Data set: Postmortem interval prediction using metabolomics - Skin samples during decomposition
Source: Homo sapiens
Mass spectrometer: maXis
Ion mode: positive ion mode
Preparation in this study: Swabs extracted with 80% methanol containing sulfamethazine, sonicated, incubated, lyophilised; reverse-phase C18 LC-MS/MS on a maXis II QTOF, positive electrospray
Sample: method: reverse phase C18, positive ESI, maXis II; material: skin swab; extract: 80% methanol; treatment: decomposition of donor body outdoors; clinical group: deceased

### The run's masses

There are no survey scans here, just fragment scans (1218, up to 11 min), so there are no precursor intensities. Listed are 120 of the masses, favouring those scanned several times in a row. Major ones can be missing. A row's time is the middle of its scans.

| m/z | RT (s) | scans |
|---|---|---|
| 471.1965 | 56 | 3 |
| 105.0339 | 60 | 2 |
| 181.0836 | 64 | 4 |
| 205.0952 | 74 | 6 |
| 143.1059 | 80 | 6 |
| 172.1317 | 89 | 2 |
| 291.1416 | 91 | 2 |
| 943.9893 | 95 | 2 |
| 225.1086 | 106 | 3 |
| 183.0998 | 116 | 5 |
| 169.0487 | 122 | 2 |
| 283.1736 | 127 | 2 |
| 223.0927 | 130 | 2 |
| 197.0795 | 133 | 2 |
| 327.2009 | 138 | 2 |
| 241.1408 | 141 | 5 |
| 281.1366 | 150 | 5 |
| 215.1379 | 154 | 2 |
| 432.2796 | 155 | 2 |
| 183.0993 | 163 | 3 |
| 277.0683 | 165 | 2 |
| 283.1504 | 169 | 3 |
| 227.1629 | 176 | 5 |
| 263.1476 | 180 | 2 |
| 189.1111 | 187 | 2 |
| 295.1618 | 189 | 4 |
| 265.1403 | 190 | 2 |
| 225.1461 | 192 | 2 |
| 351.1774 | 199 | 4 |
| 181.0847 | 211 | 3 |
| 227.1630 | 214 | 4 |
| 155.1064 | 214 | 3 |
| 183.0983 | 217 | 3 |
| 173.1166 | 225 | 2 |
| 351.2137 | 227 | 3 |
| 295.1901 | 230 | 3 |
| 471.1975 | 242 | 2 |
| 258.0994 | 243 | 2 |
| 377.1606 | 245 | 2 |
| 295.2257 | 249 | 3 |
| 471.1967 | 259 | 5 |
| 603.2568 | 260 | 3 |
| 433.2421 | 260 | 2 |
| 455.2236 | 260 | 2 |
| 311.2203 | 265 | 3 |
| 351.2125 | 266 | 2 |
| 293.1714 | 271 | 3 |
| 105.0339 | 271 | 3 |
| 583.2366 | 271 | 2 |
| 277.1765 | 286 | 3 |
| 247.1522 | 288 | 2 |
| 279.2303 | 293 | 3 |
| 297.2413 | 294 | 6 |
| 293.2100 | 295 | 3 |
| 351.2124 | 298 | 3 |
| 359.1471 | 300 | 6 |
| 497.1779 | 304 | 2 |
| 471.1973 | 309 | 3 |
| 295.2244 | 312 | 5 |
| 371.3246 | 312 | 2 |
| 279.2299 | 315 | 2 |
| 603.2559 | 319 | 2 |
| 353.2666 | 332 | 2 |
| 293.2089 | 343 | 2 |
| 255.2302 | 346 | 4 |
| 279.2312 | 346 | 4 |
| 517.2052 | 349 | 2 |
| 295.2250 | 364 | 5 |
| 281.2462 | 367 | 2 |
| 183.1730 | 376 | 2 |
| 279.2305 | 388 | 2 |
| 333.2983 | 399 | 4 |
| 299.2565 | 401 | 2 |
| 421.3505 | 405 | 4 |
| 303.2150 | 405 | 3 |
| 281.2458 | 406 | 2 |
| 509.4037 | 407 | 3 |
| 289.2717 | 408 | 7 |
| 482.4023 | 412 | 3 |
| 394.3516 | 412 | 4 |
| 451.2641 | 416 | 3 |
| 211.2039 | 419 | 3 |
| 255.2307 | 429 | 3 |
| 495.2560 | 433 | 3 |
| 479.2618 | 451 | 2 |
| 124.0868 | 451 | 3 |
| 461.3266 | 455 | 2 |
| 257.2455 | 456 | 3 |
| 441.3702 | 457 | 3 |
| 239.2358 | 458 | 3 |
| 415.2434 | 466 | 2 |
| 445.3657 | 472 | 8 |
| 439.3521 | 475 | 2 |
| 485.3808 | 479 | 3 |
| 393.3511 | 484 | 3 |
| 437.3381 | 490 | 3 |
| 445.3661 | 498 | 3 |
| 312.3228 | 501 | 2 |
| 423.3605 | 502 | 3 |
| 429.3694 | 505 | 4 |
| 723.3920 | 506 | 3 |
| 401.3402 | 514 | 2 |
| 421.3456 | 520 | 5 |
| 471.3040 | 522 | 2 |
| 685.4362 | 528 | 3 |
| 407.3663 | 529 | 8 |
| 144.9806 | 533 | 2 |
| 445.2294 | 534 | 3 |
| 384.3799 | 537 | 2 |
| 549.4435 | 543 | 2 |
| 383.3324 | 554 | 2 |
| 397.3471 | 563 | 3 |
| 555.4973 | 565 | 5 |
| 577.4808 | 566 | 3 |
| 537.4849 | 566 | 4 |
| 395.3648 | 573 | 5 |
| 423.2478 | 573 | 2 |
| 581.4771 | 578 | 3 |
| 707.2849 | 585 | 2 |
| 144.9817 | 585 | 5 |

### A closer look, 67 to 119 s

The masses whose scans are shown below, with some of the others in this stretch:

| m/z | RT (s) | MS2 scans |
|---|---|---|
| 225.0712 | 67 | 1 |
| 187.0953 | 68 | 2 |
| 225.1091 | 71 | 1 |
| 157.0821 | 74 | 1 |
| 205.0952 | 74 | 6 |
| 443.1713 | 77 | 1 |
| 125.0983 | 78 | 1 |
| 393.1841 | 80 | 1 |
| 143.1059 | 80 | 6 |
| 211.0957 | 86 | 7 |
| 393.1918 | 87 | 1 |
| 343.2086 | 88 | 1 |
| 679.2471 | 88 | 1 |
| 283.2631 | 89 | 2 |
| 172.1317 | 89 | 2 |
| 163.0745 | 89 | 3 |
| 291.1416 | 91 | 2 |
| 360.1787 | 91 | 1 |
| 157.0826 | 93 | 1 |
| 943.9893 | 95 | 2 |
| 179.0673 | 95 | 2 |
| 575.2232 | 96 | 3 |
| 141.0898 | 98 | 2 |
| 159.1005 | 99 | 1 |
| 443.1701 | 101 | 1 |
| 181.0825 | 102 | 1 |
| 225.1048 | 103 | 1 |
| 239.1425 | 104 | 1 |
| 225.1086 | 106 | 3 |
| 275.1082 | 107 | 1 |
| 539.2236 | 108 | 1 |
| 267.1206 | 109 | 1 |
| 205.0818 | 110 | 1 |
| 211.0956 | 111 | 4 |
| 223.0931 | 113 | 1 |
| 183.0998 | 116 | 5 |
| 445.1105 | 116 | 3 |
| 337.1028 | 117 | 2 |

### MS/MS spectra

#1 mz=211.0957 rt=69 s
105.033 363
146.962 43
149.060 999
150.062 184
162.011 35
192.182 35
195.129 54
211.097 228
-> [M+H]+ of C11H14O4, probably 2-(2-Hydroxyethoxy)ethyl benzoate, O=C(OCCOCCO)c1ccccc1. Likely class: Benzene and substituted derivatives.
Chance of each structure for C11H14O4 [M+H]+:
  2-(2-Hydroxyethoxy)ethyl benzoate, O=C(OCCOCCO)c1ccccc1, p=0.75
  not listed, p=0.25
Annotated peaks:
  105.033 = C7H5O+ benzoyl
  149.060 = C9H9O2+ (piece *CCOC(=O)c1ccccc1)
  211.097 = precursor

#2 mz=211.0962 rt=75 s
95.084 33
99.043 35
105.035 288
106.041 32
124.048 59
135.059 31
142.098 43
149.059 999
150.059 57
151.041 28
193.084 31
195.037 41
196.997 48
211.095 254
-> [M+H]+ of C11H14O4, probably 2-(2-Hydroxyethoxy)ethyl benzoate, O=C(OCCOCCO)c1ccccc1. Likely class: Benzene and substituted derivatives.
Chance of each structure for C11H14O4 [M+H]+:
  2-(2-Hydroxyethoxy)ethyl benzoate, O=C(OCCOCCO)c1ccccc1, p=0.74
  not listed, p=0.26
Annotated peaks:
  105.035 = C7H5O+ benzoyl
  149.059 = C9H9O2+ (piece *CCOC(=O)c1ccccc1)
  211.095 = precursor

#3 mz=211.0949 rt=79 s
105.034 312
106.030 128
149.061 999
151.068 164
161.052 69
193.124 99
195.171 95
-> [M+H]+ of C11H14O4, probably 2-(2-Hydroxyethoxy)ethyl benzoate, O=C(OCCOCCO)c1ccccc1. Likely class: Benzene and substituted derivatives. A better scan would help confirm this.
Chance of each structure for C11H14O4 [M+H]+:
  2-(2-Hydroxyethoxy)ethyl benzoate, O=C(OCCOCCO)c1ccccc1, p=0.77
  not listed, p=0.23
Annotated peaks:
  105.034 = C7H5O+ benzoyl
  149.061 = C9H9O2+ (piece *CCOC(=O)c1ccccc1)

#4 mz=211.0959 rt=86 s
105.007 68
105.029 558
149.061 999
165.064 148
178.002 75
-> Tentatively 2-(2-Hydroxyethoxy)ethyl benzoate, O=C(OCCOCCO)c1ccccc1 (C11H14O4, [M+H]+). Likely class: Benzene and substituted derivatives.
Chance of each structure for C11H14O4 [M+H]+:
  2-(2-Hydroxyethoxy)ethyl benzoate, O=C(OCCOCCO)c1ccccc1, p=0.56
  2-(methoxymethoxy)ethyl benzoate, COCOCCOC(=O)c1ccccc1, p=0.09
  not listed, p=0.35
Annotated peaks:
  149.061 = C9H9O2+ (loss of C2H6O2)

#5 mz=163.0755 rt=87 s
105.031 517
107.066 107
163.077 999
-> Ion formula C10H11O2+; adduct and structure open. A better scan would help confirm this.

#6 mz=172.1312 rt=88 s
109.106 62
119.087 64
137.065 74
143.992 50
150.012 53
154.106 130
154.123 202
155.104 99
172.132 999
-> Tentatively gabapentin, NCC1(CC(=O)O)CCCCC1 (C9H17NO2, [M+H]+).

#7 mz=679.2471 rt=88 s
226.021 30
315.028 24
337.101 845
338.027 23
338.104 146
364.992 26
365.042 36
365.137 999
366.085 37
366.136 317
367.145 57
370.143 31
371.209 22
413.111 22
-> Best ion formula, uncertain: C35H35N8O5S+. A better scan would help confirm this.
Chance of each structure for C35H34N8O5S [M+H]+:
  [C-]#[N+]C(=Cc1cc2c(s1)-c1ccc(N(C)CCOC(=O)NCc3ccc(COc4nc(N)nc5nc[nH]c45)cc3)cc1C2(C)C)C(=O)OC, p=0.16
  COC(=O)C(C#N)=Cc1cc2c(s1)-c1ccc(N(C)CCOC(=O)NCc3ccc(COc4nc(N)nc5nc[nH]c45)cc3)cc1C2(C)C, p=0.07
  not listed, p=0.77

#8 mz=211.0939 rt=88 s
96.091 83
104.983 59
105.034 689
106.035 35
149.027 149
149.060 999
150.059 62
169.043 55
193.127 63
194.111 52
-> [M+H]+ of C11H14O4, probably 2-(2-Hydroxyethoxy)ethyl benzoate, O=C(OCCOCCO)c1ccccc1. Likely class: Benzene and substituted derivatives. A better scan would help confirm this.
Chance of each structure for C11H14O4 [M+H]+:
  2-(2-Hydroxyethoxy)ethyl benzoate, O=C(OCCOCCO)c1ccccc1, p=0.74
  not listed, p=0.26
Annotated peaks:
  105.034 = C7H5O+ benzoyl
  149.060 = C9H9O2+ (piece *CCOC(=O)c1ccccc1)

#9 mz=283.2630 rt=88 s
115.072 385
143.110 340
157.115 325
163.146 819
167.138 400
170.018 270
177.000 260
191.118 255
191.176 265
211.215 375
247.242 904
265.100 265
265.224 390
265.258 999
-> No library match. No confident formula. Mass differences fit 2 H2O to 247.242.

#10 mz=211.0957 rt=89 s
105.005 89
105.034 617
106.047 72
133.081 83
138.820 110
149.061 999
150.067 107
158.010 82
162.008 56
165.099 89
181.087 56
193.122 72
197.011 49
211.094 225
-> [M+H]+ of C11H14O4, probably 2-(2-Hydroxyethoxy)ethyl benzoate, O=C(OCCOCCO)c1ccccc1. Likely class: Benzene and substituted derivatives. A better scan would help confirm this.
Chance of each structure for C11H14O4 [M+H]+:
  2-(2-Hydroxyethoxy)ethyl benzoate, O=C(OCCOCCO)c1ccccc1, p=0.77
  not listed, p=0.23
Annotated peaks:
  105.034 = C7H5O+ benzoyl
  149.061 = C9H9O2+ (piece *CCOC(=O)c1ccccc1)
  181.087 = C10H13O3+ (loss of CH2O)

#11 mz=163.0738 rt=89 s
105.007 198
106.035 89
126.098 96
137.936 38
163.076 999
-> Ion formula C10H11O2+; adduct and structure open. A better scan would help confirm this.

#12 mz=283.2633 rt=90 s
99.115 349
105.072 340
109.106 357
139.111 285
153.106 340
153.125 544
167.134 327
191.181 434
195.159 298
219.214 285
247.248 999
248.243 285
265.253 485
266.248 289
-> Best ion formula, uncertain: C18H35O2+. Much of the strong signal is not assigned to this ion.

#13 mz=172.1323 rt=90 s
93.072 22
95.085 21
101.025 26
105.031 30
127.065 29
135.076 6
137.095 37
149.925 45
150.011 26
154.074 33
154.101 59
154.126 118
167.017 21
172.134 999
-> Ion formula C9H18NO2+; adduct and structure open.

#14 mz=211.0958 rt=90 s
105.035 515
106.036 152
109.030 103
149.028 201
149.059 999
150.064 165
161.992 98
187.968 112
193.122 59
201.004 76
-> [M+H]+ of C11H14O4, probably 2-(2-Hydroxyethoxy)ethyl benzoate, O=C(OCCOCCO)c1ccccc1. Likely class: Benzene and substituted derivatives. A better scan would help confirm this.
Chance of each structure for C11H14O4 [M+H]+:
  2-(2-Hydroxyethoxy)ethyl benzoate, O=C(OCCOCCO)c1ccccc1, p=0.77
  not listed, p=0.23
Annotated peaks:
  105.035 = C7H5O+ benzoyl
  109.030 = C6H5O2+
  149.059 = C9H9O2+ (piece *CCOC(=O)c1ccccc1)

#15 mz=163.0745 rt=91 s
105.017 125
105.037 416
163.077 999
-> Ion formula C10H11O2+; adduct and structure open. A better scan would help confirm this.

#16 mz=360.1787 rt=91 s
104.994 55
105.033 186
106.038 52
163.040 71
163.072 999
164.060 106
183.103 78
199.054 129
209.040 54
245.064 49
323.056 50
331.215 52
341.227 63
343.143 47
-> Ion formula C20H26NO5+; adduct and structure open. A better scan would help confirm this. Much of the strong signal is not assigned to this ion.

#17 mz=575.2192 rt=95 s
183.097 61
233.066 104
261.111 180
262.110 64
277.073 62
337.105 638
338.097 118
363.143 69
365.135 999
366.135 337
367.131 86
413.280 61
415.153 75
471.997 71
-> Likely formula C31H36O9 ([M+Na]+, ion C31H36NaO9+). A better scan would help confirm this.
Annotated peaks:
  233.066 = C9H13O7+
  277.073 = C14H13O6+
  367.131 = C23H20NaO3+

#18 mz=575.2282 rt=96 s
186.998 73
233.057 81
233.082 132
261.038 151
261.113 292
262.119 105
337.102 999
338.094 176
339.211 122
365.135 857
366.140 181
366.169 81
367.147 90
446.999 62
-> Likely formula C31H36O9 ([M+Na]+, ion C31H36NaO9+).
Annotated peaks:
  233.082 = C13H13O4+
  261.113 = C15H17O4+
  337.102 = C18H18NaO5+

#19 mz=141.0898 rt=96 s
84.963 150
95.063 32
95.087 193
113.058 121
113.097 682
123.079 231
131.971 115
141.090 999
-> Likely formula C8H12O2 ([M+H]+, ion C8H13O2+).
Chance of each structure for C8H12O2 [M+H]+:
  1,3-dimethyl-4-oxocyclopentane-1-carbaldehyde, CC1CC(C)(C=O)CC1=O, p=0.20
  2-ethyl-3-oxocyclopentane-1-carbaldehyde, CCC1C(=O)CCC1C=O, p=0.11
  3-ethyl-2-hydroxy-4-methylcyclopent-2-en-1-one, CCC1=C(O)C(=O)CC1C, p=0.07
  2,2,4,4-Tetramethylcyclobutanedione, CC1(C)C(=O)C(C)(C)C1=O, p=0.03
  not listed, p=0.59
Annotated peaks:
  95.087 = C7H11+ (loss of CH2O2)
  113.097 = C7H13O+ (loss of CO)
  123.079 = C8H11O+ (loss of H2O)
  141.090 = precursor

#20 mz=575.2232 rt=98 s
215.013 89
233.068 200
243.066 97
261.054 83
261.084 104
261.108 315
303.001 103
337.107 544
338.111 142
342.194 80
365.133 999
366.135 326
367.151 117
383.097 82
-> Likely formula C31H36O9 ([M+Na]+, ion C31H36NaO9+). A better scan would help confirm this.
Annotated peaks:
  233.068 = C9H13O7+
  243.066 = C14H11O4+
  261.108 = C13H18NaO4+
  365.133 = C20H22NaO5+

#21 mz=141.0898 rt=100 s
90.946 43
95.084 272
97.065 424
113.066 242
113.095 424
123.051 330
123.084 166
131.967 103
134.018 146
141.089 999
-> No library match. No confident formula. Mass differences fit CO to 113.095, CH2O2 to 95.084.

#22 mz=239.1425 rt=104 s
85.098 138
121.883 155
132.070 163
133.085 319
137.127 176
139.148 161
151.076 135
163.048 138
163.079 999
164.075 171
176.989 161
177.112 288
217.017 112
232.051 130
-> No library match. No confident formula.

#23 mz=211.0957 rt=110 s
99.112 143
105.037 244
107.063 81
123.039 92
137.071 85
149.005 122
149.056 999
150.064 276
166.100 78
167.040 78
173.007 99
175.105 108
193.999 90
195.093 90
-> Ion formula C11H15O4+; adduct and structure open. A better scan would help confirm this. Much of the strong signal is not assigned to this ion.

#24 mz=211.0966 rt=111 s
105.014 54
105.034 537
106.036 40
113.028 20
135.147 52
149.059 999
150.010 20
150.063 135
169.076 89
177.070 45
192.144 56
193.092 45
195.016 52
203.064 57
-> [M+H]+ of C11H14O4, probably 2-(2-Hydroxyethoxy)ethyl benzoate, O=C(OCCOCCO)c1ccccc1. Likely class: Benzene and substituted derivatives. A better scan would help confirm this.
Chance of each structure for C11H14O4 [M+H]+:
  2-(2-Hydroxyethoxy)ethyl benzoate, O=C(OCCOCCO)c1ccccc1, p=0.75
  not listed, p=0.25
Annotated peaks:
  105.034 = C7H5O+ benzoyl
  149.059 = C9H9O2+ (piece *CCOC(=O)c1ccccc1)

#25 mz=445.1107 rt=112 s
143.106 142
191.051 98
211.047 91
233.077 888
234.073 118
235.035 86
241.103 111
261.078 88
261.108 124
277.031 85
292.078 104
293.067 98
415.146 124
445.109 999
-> Likely formula C20H22O10 ([M+Na]+, ion C20H22NaO10+). Another ion of the same compound would help confirm this.
Annotated peaks:
  143.106 = C8H15O2+
  211.047 = C6H11O8+
  233.077 = C11H14NaO4+
  235.035 = C13H8NaO3+
  261.078 = C14H13O5+
  261.108 = C13H18NaO4+
  277.031 = C11H10NaO7+
  445.109 = precursor

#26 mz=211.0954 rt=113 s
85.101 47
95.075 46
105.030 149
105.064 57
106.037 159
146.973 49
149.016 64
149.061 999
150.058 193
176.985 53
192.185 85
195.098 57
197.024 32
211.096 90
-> [M+H]+ of C11H14O4, probably 2-(2-Hydroxyethoxy)ethyl benzoate, O=C(OCCOCCO)c1ccccc1. Likely class: Benzene and substituted derivatives. A better scan would help confirm this.
Chance of each structure for C11H14O4 [M+H]+:
  2-(2-Hydroxyethoxy)ethyl benzoate, O=C(OCCOCCO)c1ccccc1, p=0.71
  not listed, p=0.29
Annotated peaks:
  149.061 = C9H9O2+ (piece *CCOC(=O)c1ccccc1)
  211.096 = precursor

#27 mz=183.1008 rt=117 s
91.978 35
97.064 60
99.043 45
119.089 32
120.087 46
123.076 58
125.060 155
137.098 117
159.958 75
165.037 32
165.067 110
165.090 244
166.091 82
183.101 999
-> Likely formula C10H14O3 ([M+H]+, ion C10H15O3+).

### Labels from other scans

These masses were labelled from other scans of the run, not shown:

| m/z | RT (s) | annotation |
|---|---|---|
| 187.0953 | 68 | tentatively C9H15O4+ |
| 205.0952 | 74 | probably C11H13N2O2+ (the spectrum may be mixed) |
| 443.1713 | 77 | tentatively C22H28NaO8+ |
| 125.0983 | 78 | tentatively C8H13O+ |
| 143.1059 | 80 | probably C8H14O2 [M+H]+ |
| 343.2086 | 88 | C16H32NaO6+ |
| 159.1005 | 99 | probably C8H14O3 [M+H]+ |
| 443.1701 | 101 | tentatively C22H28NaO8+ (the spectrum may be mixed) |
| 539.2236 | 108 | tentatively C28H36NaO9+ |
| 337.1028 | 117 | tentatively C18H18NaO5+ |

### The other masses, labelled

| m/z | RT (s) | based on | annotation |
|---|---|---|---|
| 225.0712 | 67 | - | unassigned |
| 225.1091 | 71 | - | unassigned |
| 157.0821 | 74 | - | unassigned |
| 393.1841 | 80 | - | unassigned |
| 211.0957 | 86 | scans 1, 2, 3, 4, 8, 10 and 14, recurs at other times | likely 2-(2-Hydroxyethoxy)ethyl benzoate, C11H14O4 [M+H]+, usually a lab contaminant (perhaps background, or a peak's tail) |
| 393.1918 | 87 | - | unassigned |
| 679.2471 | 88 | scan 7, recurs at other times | tentatively C35H35N8O5S+ (perhaps background, or a peak's tail) |
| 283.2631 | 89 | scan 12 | tentatively C18H35O2+ (the spectrum may be mixed) |
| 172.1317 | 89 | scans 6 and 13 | tentatively gabapentin, C9H17NO2 [M+H]+ |
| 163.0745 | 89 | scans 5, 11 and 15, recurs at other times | probably C10H11O2+ (perhaps background, or a peak's tail) |
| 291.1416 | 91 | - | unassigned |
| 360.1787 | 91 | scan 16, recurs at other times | probably C20H26NO5+ (the spectrum may be mixed) (perhaps background, or a peak's tail) |
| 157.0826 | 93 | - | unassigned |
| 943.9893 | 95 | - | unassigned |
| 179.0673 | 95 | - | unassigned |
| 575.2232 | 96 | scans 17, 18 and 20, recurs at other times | probably C31H36O9 [M+Na]+ (perhaps background, or a peak's tail) |
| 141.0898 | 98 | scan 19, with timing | probably [M+H-H2O]+ of the molecule that gives 159.1005 (C8H14O3) |
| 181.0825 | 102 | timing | probably [M+Na]+ of the molecule that gives 159.1005 (C8H14O3) |
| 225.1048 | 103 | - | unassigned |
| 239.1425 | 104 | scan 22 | unassigned |
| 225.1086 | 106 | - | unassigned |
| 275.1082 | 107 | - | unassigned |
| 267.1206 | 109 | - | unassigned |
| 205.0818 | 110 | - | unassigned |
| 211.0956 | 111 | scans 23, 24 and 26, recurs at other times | likely 2-(2-Hydroxyethoxy)ethyl benzoate, C11H14O4 [M+H]+, usually a lab contaminant (perhaps background, or a peak's tail) |
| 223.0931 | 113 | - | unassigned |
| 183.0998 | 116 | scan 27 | probably C10H14O3 [M+H]+ |
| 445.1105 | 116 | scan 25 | probably C20H22O10 [M+Na]+ |

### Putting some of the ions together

- At 99 s, 3 masses probably come from one molecule, C8H14O3: 159.1005 [M+H]+, 181.0825 [M+Na]+ and 141.0898 [M+H-H2O]+.